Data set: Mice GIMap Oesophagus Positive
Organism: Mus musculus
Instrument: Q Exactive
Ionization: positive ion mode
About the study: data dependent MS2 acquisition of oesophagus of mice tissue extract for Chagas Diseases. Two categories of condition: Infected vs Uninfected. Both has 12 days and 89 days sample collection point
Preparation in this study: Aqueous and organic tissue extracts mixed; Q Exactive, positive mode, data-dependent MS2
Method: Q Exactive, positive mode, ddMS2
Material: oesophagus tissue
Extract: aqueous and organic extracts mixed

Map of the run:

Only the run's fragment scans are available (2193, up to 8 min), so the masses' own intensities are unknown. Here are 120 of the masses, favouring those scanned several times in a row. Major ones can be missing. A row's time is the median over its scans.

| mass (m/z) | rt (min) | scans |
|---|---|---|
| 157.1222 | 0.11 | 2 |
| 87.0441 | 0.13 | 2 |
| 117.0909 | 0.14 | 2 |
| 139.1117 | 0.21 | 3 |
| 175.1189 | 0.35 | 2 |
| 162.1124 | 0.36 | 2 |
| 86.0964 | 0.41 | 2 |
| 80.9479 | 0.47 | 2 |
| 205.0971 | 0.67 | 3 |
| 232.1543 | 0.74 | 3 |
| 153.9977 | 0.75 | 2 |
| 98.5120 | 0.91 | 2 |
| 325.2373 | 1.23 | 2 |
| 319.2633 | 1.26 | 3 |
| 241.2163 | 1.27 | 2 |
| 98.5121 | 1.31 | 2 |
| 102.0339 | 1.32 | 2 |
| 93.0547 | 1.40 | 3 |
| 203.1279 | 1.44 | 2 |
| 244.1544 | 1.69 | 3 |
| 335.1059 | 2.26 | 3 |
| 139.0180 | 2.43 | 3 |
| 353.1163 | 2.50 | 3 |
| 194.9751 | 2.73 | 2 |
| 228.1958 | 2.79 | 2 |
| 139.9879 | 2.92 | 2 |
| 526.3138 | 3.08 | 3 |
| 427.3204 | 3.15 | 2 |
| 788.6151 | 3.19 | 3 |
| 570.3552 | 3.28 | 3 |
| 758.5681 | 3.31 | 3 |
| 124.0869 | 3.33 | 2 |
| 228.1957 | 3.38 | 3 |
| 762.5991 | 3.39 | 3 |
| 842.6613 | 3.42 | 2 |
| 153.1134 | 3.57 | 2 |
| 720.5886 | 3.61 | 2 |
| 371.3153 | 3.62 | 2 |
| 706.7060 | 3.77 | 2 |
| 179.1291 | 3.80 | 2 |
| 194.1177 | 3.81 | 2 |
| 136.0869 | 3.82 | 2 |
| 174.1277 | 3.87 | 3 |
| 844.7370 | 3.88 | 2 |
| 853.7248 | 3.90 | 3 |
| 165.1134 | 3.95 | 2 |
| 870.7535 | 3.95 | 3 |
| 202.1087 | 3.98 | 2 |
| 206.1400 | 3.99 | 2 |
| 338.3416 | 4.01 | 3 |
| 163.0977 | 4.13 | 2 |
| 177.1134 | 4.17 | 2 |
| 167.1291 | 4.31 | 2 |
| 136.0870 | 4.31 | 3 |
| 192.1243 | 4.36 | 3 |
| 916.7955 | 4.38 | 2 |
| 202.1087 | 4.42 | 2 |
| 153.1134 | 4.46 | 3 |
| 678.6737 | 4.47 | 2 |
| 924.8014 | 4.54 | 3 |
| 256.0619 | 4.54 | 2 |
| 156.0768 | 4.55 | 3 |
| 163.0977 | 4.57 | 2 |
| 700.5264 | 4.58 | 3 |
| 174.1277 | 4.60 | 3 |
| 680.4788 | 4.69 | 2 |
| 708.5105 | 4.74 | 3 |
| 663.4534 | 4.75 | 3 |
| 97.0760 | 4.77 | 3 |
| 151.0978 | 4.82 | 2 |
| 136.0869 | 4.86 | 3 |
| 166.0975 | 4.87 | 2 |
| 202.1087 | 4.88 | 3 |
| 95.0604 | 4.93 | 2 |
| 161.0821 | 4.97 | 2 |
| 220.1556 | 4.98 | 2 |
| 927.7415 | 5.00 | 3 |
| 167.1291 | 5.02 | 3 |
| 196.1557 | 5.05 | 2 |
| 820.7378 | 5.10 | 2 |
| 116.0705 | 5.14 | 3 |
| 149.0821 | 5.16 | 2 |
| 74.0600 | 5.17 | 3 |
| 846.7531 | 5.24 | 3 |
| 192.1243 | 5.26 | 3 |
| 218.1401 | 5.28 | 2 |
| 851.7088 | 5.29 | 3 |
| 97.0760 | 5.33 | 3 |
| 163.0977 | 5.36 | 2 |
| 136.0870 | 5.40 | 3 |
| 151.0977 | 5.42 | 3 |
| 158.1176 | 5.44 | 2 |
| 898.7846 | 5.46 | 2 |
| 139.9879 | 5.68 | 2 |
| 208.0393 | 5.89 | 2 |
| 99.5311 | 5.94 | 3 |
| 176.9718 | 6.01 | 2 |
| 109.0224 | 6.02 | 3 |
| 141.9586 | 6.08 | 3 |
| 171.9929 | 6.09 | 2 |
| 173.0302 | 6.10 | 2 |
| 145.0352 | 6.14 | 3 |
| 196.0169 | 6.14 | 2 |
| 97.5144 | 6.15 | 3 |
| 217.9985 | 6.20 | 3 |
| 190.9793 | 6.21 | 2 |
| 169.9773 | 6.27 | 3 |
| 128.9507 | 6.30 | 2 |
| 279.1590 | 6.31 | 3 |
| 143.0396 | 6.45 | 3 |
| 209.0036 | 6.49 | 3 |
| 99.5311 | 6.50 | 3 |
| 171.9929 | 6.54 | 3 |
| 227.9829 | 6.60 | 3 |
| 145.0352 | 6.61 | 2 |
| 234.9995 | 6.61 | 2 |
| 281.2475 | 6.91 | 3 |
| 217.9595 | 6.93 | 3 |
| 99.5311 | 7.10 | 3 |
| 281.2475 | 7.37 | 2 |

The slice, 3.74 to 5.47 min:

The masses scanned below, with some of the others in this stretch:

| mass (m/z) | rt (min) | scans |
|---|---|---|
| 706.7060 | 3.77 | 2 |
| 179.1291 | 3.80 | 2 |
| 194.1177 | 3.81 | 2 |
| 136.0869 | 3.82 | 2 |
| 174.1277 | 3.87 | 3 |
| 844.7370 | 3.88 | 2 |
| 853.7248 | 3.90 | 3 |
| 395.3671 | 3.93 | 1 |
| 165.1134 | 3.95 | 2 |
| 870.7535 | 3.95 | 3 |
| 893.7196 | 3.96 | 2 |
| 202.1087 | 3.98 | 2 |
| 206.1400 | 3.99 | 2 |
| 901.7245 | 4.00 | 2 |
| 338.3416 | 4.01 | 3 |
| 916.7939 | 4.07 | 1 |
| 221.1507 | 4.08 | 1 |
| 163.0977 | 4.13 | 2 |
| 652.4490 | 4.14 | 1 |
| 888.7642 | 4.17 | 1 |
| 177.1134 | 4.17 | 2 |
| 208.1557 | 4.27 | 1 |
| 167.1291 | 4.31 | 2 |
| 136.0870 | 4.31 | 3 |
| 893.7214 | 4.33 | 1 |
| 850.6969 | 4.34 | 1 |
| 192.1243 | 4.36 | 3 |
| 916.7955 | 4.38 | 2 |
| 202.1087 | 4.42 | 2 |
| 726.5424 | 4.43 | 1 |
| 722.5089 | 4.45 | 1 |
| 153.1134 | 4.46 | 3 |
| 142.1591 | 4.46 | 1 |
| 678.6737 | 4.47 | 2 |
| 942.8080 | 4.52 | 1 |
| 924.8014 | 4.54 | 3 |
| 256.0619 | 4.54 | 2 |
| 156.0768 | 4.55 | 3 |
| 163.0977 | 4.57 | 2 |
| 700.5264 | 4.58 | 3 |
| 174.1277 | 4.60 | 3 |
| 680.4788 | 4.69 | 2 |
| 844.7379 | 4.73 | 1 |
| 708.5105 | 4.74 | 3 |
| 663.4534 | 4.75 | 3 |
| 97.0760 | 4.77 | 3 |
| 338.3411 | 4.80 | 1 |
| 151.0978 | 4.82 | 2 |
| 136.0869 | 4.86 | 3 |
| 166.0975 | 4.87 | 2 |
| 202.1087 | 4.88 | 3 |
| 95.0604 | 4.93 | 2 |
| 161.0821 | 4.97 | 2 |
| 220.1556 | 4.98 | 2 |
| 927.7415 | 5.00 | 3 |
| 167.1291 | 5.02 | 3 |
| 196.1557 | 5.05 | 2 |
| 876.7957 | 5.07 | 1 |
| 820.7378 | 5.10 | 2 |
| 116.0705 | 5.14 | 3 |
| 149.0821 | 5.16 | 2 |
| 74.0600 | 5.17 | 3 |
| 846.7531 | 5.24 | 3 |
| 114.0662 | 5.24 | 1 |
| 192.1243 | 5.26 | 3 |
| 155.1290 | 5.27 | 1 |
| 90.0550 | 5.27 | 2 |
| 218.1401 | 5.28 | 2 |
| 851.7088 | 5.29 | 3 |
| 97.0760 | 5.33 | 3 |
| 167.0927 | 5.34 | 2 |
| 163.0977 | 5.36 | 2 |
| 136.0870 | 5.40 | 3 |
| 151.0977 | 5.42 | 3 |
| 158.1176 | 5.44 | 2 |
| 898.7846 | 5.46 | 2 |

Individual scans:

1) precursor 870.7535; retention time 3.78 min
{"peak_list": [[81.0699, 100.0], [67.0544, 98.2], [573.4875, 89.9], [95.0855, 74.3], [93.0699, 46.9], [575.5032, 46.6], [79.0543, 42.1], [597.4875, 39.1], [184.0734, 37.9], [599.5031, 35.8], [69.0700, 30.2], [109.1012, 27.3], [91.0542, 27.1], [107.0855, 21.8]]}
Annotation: Level 4: C55H100NO6+.
Assigned peaks: 67.0544 C5H7+ | 69.0700 C5H9+ | 79.0543 C6H7+ | 81.0699 C6H9+ | 91.0542 C7H7+ | 93.0699 C7H9+ | 95.0855 C7H11+ | 107.0855 C8H11+ | 109.1012 C8H13+ | 573.4875 C37H65O4+ | 575.5032 C37H67O4+ | 597.4875 C39H65O4+ | 599.5031 C39H67O4+

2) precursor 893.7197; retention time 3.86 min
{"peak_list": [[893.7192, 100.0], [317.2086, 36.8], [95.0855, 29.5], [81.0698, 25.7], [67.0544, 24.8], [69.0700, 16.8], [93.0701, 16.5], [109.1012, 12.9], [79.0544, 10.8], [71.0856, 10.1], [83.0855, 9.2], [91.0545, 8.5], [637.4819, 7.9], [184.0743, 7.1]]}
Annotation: Small ions: 109.1012 C8H13+, 95.0855 C7H11+, 93.0701 C7H9+, 91.0545 C7H7+, 83.0855 C6H11+, 81.0698 C6H9+, 79.0544 C6H7+, 71.0856 C5H11+, 69.0700 C5H9+, 67.0544 C5H7+. Often a marker: 91.0545 (benzyl or tropylium); isomers are possible.

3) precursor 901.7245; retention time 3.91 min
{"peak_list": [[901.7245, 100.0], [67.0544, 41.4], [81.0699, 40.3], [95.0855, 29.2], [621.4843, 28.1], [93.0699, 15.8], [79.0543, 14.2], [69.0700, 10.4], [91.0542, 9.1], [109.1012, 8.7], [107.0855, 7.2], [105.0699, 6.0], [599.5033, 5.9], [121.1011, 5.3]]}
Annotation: Best ion formula, uncertain: C57H98NaO6+.
Assigned peaks: 67.0544 C5H7+ | 69.0700 C5H9+ | 79.0543 C6H7+ | 81.0699 C6H9+ | 91.0542 C7H7+ | 93.0699 C7H9+ | 95.0855 C7H11+ | 105.0699 C8H9+ | 107.0855 C8H11+ | 109.1012 C8H13+ | 121.1011 C9H13+ | 599.5033 C39H67O4+ | 621.4843 C39H66NaO4+ | 901.7245 C57H98NaO6+ precursor

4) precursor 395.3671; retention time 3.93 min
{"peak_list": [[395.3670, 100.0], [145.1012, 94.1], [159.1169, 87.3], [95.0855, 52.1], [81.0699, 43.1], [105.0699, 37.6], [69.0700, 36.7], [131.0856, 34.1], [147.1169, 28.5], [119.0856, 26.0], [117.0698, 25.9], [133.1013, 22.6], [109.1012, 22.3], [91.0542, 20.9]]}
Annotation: The ion is C29H47+. Estimated probability 0.99. Likely class: Steroids and steroid derivatives.
Assigned peaks: 69.0700 C5H9+ | 81.0699 C6H9+ | 91.0542 C7H7+ | 95.0855 C7H11+ | 105.0699 C8H9+ | 109.1012 C8H13+ | 117.0698 C9H9+ | 119.0856 C9H11+ | 131.0856 C10H11+ | 133.1013 C10H13+ | 145.1012 C11H13+ | 147.1169 C11H15+ | 159.1169 C12H15+ | 395.3670 C29H47+ precursor

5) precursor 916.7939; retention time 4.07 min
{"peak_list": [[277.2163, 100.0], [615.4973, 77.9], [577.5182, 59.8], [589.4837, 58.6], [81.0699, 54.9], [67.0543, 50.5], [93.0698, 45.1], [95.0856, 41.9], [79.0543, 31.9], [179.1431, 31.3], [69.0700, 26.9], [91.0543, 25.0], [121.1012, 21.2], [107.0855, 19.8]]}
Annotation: Best ion formula, uncertain: C57H106NO7+.
Assigned peaks: 67.0543 C5H7+ | 69.0700 C5H9+ | 79.0543 C6H7+ | 81.0699 C6H9+ | 91.0543 C7H7+ | 93.0698 C7H9+ | 95.0856 C7H11+ | 107.0855 C8H11+ | 121.1012 C9H13+ | 179.1431 C12H19O+ | 277.2163 C18H29O2+ | 577.5182 C37H69O4+ | 589.4837 C37H65O5+ | 615.4973 C39H67O5+

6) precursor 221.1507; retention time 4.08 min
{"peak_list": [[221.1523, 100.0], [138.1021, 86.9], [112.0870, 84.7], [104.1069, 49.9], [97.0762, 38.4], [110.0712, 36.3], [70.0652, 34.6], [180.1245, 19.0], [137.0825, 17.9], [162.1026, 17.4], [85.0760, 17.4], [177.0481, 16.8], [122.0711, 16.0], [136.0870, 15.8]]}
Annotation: Best ion formula, uncertain: C10H17N6+. Estimated probability 0.69.
Assigned peaks: 70.0652 C4H8N+ | 85.0760 C4H9N2+ | 97.0762 C5H9N2+ | 110.0712 C5H8N3+ | 112.0870 C5H10N3+ | 122.0711 C6H8N3+ loss of C4H9N3 | 136.0870 C7H10N3+ loss of C3H7N3 | 137.0825 C6H9N4+ loss of C4H8N2 | 138.1021 C7H12N3+ loss of C3H5N3 | 162.1026 C9H12N3+ loss of CH5N3 | 180.1245 C8H14N5+ loss of C2H3N | 221.1523 C10H17N6+ precursor

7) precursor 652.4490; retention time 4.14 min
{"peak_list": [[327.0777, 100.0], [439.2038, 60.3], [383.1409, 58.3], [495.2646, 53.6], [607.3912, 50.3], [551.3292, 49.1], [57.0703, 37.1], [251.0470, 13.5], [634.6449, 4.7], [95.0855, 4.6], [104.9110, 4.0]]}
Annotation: Ranked ion formulas (unconfirmed): C40H63NO4P+, score 0.23. Neutral losses: C2H7N to 607.3912. Small ions: 57.0703 C4H9+.

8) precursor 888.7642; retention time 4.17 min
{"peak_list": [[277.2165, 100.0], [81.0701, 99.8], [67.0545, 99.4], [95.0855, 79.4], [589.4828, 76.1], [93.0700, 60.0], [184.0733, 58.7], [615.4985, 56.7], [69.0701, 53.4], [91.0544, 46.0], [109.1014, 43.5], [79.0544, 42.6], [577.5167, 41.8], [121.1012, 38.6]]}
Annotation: Small ions: 121.1012 C9H13+, 109.1014 C8H13+, 95.0855 C7H11+, 93.0700 C7H9+, 91.0544 C7H7+, 81.0701 C6H9+, 79.0544 C6H7+, 69.0701 C5H9+, 67.0545 C5H7+. Often a marker: 91.0544 (benzyl or tropylium); isomers are possible.

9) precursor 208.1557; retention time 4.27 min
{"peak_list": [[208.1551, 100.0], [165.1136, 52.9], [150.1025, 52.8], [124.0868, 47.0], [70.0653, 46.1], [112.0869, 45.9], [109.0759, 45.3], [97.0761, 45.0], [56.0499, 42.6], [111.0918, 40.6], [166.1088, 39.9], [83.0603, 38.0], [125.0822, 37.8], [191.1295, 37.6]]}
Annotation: The ion is C10H18N5+. Estimated probability 0.93.
Assigned peaks: 56.0499 C3H6N+ | 70.0653 C4H8N+ | 83.0603 C4H7N2+ | 97.0761 C5H9N2+ | 109.0759 C6H9N2+ loss of C4H9N3 | 111.0918 C6H11N2+ loss of C4H7N3 | 112.0869 C5H10N3+ loss of C5H8N2 | 124.0868 C6H10N3+ loss of C4H8N2 | 125.0822 C5H9N4+ loss of C5H9N | 150.1025 C8H12N3+ loss of C2H6N2 | 165.1136 C8H13N4+ loss of C2H5N | 166.1088 C7H12N5+ loss of C3H6 | 191.1295 C10H15N4+ loss of NH3 | 208.1551 C10H18N5+ precursor

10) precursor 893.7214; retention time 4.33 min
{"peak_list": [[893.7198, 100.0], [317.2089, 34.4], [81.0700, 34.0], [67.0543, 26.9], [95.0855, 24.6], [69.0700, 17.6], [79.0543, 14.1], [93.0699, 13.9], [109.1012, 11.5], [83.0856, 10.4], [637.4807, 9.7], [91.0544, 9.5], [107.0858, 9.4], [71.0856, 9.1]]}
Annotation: Best ion formula, uncertain: C55H98NaO7+.
Assigned peaks: 67.0543 C5H7+ | 69.0700 C5H9+ | 71.0856 C5H11+ | 79.0543 C6H7+ | 81.0700 C6H9+ | 83.0856 C6H11+ | 91.0544 C7H7+ | 93.0699 C7H9+ | 95.0855 C7H11+ | 107.0858 C8H11+ | 109.1012 C8H13+ | 317.2089 C18H30NaO3+ | 637.4807 C39H66NaO5+ | 893.7198 C55H98NaO7+ precursor

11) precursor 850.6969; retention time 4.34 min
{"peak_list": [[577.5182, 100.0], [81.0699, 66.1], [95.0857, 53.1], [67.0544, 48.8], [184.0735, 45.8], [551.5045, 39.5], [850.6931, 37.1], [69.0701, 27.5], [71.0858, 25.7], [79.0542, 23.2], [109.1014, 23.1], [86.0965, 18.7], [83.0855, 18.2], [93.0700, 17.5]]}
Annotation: Small ions: 109.1014 C8H13+, 95.0857 C7H11+, 93.0700 C7H9+, 86.0965 C5H12N+, 83.0855 C6H11+, 81.0699 C6H9+, 79.0542 C6H7+, 71.0858 C5H11+, 69.0701 C5H9+, 67.0544 C5H7+.

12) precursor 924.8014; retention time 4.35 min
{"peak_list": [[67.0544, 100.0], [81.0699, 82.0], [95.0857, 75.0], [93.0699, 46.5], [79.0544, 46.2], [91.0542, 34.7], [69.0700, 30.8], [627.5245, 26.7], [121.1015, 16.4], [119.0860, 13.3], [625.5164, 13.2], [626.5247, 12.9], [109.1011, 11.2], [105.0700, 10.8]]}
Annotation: Best ion formula, uncertain: C59H106NO6+.
Assigned peaks: 67.0544 C5H7+ | 69.0700 C5H9+ | 79.0544 C6H7+ | 81.0699 C6H9+ | 91.0542 C7H7+ | 93.0699 C7H9+ | 95.0857 C7H11+ | 105.0700 C8H9+ | 109.1011 C8H13+ | 119.0860 C9H11+ | 121.1015 C9H13+

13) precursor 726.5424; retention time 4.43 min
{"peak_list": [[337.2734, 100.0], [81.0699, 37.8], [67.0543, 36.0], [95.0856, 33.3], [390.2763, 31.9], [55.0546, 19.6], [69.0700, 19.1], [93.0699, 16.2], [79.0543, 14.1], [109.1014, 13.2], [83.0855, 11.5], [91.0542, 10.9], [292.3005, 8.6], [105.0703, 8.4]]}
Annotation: [M+H]+ of PE O-36:4, C41H76NO7P. Estimated probability 0.95.
Assigned peaks: 55.0546 C4H7+ | 67.0543 C5H7+ | 69.0700 C5H9+ | 79.0543 C6H7+ | 81.0699 C6H9+ | 83.0855 C6H11+ | 91.0542 C7H7+ | 93.0699 C7H9+ | 95.0856 C7H11+ | 105.0703 C8H9+ | 109.1014 C8H13+ | 292.3005 C20H38N+ | 337.2734 C21H37O3+ | 390.2763 C20H41NO4P+

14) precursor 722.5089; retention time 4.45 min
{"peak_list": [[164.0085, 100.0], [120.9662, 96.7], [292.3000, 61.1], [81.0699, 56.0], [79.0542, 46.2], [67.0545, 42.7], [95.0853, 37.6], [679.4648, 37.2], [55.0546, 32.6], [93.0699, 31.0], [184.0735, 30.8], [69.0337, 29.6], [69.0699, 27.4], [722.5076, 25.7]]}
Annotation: The ion is C39H74NNaO7P+. Estimated probability 0.96. Likely class: Glycerophospholipids.
Assigned peaks: 55.0546 C4H7+ | 67.0545 C5H7+ | 69.0337 C4H5O+ | 69.0699 C5H9+ | 79.0542 C6H7+ | 81.0699 C6H9+ | 93.0699 C7H9+ | 95.0853 C7H11+ | 164.0085 C2H8NNaO4P+ | 292.3000 C20H38N+ | 722.5076 C39H74NNaO7P+ precursor

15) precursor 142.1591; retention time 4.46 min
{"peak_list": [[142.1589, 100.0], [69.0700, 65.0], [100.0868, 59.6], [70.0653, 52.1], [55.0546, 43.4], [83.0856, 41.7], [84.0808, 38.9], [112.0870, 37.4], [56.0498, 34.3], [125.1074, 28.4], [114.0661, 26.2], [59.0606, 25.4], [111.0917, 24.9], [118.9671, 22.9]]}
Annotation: The ion is C9H20N+.

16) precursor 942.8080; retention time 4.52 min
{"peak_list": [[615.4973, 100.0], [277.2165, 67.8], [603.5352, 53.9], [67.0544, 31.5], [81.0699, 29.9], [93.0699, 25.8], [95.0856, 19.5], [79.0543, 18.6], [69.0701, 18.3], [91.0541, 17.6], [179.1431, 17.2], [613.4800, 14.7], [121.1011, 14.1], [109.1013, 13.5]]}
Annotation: Best ion formula, uncertain: C59H108NO7+.
Assigned peaks: 67.0544 C5H7+ | 69.0701 C5H9+ | 79.0543 C6H7+ | 81.0699 C6H9+ | 91.0541 C7H7+ | 93.0699 C7H9+ | 95.0856 C7H11+ | 109.1013 C8H13+ | 121.1011 C9H13+ | 179.1431 C12H19O+ | 277.2165 C18H29O2+ | 603.5352 C39H71O4+ | 615.4973 C39H67O5+

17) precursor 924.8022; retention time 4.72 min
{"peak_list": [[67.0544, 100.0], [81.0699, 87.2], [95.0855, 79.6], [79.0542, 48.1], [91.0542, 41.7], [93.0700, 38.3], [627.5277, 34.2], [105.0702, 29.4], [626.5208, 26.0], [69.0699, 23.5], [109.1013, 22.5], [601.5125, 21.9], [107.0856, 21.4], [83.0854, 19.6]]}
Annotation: Best ion formula, uncertain: C59H106NO6+.
Assigned peaks: 67.0544 C5H7+ | 69.0699 C5H9+ | 79.0542 C6H7+ | 81.0699 C6H9+ | 83.0854 C6H11+ | 91.0542 C7H7+ | 93.0700 C7H9+ | 95.0855 C7H11+ | 105.0702 C8H9+ | 107.0856 C8H11+ | 109.1013 C8H13+

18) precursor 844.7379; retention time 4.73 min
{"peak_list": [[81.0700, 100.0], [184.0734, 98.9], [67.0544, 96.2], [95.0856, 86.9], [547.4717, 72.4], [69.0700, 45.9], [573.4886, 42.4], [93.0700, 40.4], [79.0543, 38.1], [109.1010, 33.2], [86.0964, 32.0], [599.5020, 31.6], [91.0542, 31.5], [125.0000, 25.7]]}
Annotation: Level 4: C53H98NO6+.
Assigned peaks: 67.0544 C5H7+ | 69.0700 C5H9+ | 79.0543 C6H7+ | 81.0700 C6H9+ | 86.0964 C5H12N+ | 91.0542 C7H7+ | 93.0700 C7H9+ | 95.0856 C7H11+ | 109.1010 C8H13+ | 547.4717 C35H63O4+ | 573.4886 C37H65O4+ | 599.5020 C39H67O4+

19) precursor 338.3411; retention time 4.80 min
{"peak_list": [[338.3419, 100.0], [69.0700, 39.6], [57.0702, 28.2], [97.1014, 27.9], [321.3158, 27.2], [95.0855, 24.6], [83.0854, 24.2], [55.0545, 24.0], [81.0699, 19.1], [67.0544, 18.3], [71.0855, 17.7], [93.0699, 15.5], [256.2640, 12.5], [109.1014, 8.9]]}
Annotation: Best ion formula, uncertain: C22H44NO+. This scan alone may not settle the call. Estimated probability 0.75.
Assigned peaks: 55.0545 C4H7+ | 57.0702 C4H9+ | 67.0544 C5H7+ | 69.0700 C5H9+ | 71.0855 C5H11+ | 81.0699 C6H9+ | 83.0854 C6H11+ | 93.0699 C7H9+ | 95.0855 C7H11+ | 97.1014 C7H13+ | 109.1014 C8H13+ | 256.2640 C16H34NO+ loss of C6H10 | 321.3158 C22H41O+ loss of NH3 | 338.3419 C22H44NO+ precursor

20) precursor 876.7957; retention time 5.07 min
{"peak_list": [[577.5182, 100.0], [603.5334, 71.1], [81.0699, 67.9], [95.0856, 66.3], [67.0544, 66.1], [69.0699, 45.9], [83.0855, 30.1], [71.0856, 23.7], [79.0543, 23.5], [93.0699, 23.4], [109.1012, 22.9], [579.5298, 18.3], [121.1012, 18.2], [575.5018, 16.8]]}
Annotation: Small ions: 121.1012 C9H13+, 109.1012 C8H13+, 95.0856 C7H11+, 93.0699 C7H9+, 83.0855 C6H11+, 81.0699 C6H9+, 79.0543 C6H7+, 71.0856 C5H11+, 69.0699 C5H9+, 67.0544 C5H7+.

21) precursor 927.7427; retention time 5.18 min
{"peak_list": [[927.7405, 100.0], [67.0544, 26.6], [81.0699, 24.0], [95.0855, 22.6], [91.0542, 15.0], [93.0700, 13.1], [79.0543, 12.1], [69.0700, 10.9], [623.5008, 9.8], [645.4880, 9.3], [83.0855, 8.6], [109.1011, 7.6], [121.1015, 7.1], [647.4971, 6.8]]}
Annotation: Best ion formula, uncertain: C59H100NaO6+.
Assigned peaks: 67.0544 C5H7+ | 69.0700 C5H9+ | 79.0543 C6H7+ | 81.0699 C6H9+ | 83.0855 C6H11+ | 91.0542 C7H7+ | 93.0700 C7H9+ | 95.0855 C7H11+ | 109.1011 C8H13+ | 121.1015 C9H13+ | 623.5008 C39H68NaO4+ | 645.4880 C43H65O4+ | 927.7405 C59H100NaO6+ precursor

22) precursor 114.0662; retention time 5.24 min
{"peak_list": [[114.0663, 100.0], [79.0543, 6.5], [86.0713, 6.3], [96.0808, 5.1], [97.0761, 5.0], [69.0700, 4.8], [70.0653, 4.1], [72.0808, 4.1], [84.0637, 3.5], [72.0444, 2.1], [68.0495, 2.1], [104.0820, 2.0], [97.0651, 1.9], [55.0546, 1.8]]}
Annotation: The ion is C4H8N3O+.

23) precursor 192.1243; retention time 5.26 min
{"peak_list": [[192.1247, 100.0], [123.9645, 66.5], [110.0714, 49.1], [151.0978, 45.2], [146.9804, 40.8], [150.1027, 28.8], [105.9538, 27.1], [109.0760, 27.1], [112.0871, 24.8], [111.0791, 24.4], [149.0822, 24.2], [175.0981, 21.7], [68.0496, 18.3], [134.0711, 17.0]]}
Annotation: The ion is C9H14N5+. Estimated probability 0.99.
Assigned peaks: 68.0496 C4H6N+ | 109.0760 C6H9N2+ loss of C3H5N3 | 110.0714 C5H8N3+ loss of C4H6N2 | 112.0871 C5H10N3+ loss of C4H4N2 | 134.0711 C7H8N3+ loss of C2H6N2 | 149.0822 C7H9N4+ loss of C2H5N | 150.1027 C8H12N3+ loss of CH2N2 | 151.0978 C7H11N4+ loss of C2H3N | 175.0981 C9H11N4+ loss of NH3 | 192.1247 C9H14N5+ precursor

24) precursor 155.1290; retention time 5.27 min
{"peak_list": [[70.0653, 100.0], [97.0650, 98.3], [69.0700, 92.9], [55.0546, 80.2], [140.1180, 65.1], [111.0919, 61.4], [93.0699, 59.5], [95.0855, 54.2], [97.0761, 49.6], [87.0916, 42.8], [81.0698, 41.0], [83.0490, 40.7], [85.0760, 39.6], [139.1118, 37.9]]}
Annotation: Best ion formula, uncertain: C7H15N4+. Estimated probability 0.80.
Assigned peaks: 55.0546 C4H7+ | 69.0700 C5H9+ loss of C2H6N4 | 70.0653 C4H8N+ loss of C3H7N3 | 85.0760 C4H9N2+ loss of C3H6N2 | 87.0916 C4H11N2+ loss of C3H4N2 | 97.0761 C5H9N2+ loss of C2H6N2 | 111.0919 C6H11N2+ loss of CH4N2

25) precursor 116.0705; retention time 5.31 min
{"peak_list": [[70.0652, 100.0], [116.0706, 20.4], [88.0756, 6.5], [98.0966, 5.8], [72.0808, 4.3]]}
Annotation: Likely Proline, O=C(O)C1CCCN1 (C5H9NO2, [M+H]+). Estimated probability 0.81. Likely class: Carboxylic acids and derivatives.
Assigned peaks: 70.0652 C4H8N+ pyrrolinium (proline/pyrrolidine immonium) | 72.0808 C4H10N+ loss of CO2 | 88.0756 C4H10NO+ loss of CO | 116.0706 C5H10NO2+ precursor
Structure candidates for C5H9NO2 [M+H]+, most likely first: Proline, O=C(O)C1CCCN1 (81%) | something else (19%)

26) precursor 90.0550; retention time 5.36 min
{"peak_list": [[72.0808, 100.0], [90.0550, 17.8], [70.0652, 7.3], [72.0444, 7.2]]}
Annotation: The ion is C3H8NO2+. Some main peaks are unassigned, so the spectrum may be mixed.

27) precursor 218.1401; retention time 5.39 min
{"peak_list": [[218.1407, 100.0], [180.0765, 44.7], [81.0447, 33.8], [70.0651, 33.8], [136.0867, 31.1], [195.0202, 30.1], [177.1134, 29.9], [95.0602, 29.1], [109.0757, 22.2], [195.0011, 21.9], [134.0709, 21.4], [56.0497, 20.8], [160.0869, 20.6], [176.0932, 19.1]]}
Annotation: The ion is C11H16N5+. This scan alone may not settle the call. Estimated probability 0.93.
Assigned peaks: 56.0497 C3H6N+ | 70.0651 C4H8N+ | 81.0447 C4H5N2+ | 95.0602 C5H7N2+ | 109.0757 C6H9N2+ | 134.0709 C7H8N3+ loss of C4H8N2 | 136.0867 C7H10N3+ loss of C4H6N2 | 160.0869 C9H10N3+ loss of C2H6N2 | 176.0932 C8H10N5+ loss of C3H6 | 218.1407 C11H16N5+ precursor

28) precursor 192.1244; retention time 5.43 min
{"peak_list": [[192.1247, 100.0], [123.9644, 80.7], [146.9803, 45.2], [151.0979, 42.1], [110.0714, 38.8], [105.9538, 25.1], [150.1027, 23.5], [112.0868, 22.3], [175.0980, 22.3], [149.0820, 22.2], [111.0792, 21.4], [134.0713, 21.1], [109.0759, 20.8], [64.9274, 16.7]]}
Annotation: The ion is C9H14N5+. Estimated probability 0.99.
Assigned peaks: 109.0759 C6H9N2+ loss of C3H5N3 | 110.0714 C5H8N3+ loss of C4H6N2 | 112.0868 C5H10N3+ loss of C4H4N2 | 134.0713 C7H8N3+ loss of C2H6N2 | 149.0820 C7H9N4+ loss of C2H5N | 150.1027 C8H12N3+ loss of CH2N2 | 151.0979 C7H11N4+ loss of C2H3N | 175.0980 C9H11N4+ loss of NH3 | 192.1247 C9H14N5+ precursor

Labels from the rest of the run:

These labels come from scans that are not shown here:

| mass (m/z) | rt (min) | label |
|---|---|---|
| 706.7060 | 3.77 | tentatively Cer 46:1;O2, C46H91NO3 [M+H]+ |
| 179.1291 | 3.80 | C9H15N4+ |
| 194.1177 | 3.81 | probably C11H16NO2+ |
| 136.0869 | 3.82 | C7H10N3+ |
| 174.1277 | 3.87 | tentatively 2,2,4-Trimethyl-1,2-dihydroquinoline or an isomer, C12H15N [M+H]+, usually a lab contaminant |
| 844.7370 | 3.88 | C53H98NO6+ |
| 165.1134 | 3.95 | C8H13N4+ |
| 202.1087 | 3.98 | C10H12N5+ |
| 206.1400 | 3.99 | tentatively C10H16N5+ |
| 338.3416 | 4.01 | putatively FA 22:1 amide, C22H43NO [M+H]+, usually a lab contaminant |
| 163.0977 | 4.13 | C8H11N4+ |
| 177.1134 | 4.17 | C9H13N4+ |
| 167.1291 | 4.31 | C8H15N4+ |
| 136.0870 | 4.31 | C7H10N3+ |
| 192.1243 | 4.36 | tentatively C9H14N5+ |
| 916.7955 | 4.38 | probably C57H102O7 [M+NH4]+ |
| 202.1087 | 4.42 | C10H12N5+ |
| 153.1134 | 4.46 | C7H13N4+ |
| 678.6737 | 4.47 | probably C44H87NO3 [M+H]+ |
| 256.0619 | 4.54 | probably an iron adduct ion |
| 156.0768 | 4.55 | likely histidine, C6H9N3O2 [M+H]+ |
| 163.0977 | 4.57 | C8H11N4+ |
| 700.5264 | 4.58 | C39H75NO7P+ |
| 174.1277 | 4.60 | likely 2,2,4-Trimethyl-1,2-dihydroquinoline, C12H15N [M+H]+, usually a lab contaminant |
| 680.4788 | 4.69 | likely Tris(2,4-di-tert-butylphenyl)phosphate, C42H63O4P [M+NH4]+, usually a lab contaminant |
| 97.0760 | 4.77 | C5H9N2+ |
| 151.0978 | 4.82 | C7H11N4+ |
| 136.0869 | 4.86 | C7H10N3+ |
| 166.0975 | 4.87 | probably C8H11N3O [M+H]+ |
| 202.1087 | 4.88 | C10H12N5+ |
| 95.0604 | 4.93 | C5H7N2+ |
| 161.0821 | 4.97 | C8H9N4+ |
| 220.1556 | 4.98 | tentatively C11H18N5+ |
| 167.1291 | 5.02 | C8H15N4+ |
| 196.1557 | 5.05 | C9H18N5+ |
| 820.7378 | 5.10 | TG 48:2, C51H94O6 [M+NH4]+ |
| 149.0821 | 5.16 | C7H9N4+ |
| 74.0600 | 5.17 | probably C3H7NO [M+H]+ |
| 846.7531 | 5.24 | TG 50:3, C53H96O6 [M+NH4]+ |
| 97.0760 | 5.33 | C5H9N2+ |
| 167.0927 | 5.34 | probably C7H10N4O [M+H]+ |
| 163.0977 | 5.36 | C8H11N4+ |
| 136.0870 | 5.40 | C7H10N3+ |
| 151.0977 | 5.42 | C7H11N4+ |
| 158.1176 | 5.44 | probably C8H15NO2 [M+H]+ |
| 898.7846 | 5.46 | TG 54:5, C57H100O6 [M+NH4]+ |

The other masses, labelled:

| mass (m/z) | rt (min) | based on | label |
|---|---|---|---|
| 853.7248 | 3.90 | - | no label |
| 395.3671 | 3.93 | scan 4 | C29H47+ |
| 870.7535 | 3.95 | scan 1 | C55H100NO6+ |
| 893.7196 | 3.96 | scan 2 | no label |
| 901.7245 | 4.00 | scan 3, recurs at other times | tentatively C57H98NaO6+ (perhaps background, or a peak's tail) |
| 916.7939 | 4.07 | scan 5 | tentatively C57H106NO7+ |
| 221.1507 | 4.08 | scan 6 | tentatively C10H17N6+ |
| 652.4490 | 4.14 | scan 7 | no label |
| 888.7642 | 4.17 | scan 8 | no label |
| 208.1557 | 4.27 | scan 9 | C10H18N5+ |
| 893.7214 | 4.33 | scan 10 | tentatively C55H98NaO7+ |
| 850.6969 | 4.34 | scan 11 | no label |
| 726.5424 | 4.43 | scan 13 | PE O-36:4, C41H76NO7P [M+H]+ |
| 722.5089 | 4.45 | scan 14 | C39H74NNaO7P+ |
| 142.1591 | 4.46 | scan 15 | probably C9H20N+ |
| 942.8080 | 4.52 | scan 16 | tentatively C59H108NO7+ |
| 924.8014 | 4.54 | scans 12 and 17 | tentatively C59H106NO6+ |
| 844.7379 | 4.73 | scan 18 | C53H98NO6+ |
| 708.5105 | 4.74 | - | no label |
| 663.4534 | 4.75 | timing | probably [M+H]+ of the molecule that gives 680.4788 (likely Tris(2,4-di-tert-butylphenyl)phosphate), usually a lab contaminant |
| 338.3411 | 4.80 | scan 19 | tentatively C22H44NO+ |
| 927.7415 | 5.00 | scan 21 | tentatively C59H100NaO6+ |
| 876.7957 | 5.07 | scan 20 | no label |
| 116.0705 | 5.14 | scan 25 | likely Proline, C5H9NO2 [M+H]+ |
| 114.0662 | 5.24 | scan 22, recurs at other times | probably C4H8N3O+ (perhaps background, or a peak's tail) |
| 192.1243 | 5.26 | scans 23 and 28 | C9H14N5+ |
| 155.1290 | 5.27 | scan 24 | tentatively C7H15N4+ |
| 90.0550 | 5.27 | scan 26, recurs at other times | probably C3H8NO2+ (the spectrum may be mixed) (perhaps background, or a peak's tail) |
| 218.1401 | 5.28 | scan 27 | probably C11H16N5+ |
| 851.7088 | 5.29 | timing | probably [M+Na]+ of the molecule that gives 846.7531 (TG 50:3) |

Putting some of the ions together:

- At 4.69 min, 2 masses probably come from one molecule, likely Tris(2,4-di-tert-butylphenyl)phosphate (C42H63O4P), usually a lab contaminant: 680.4788 [M+NH4]+ and 663.4534 [M+H]+.
- At 5.24 min, 2 masses probably come from one molecule, TG 50:3 (C53H96O6): 846.7531 [M+NH4]+ and 851.7088 [M+Na]+.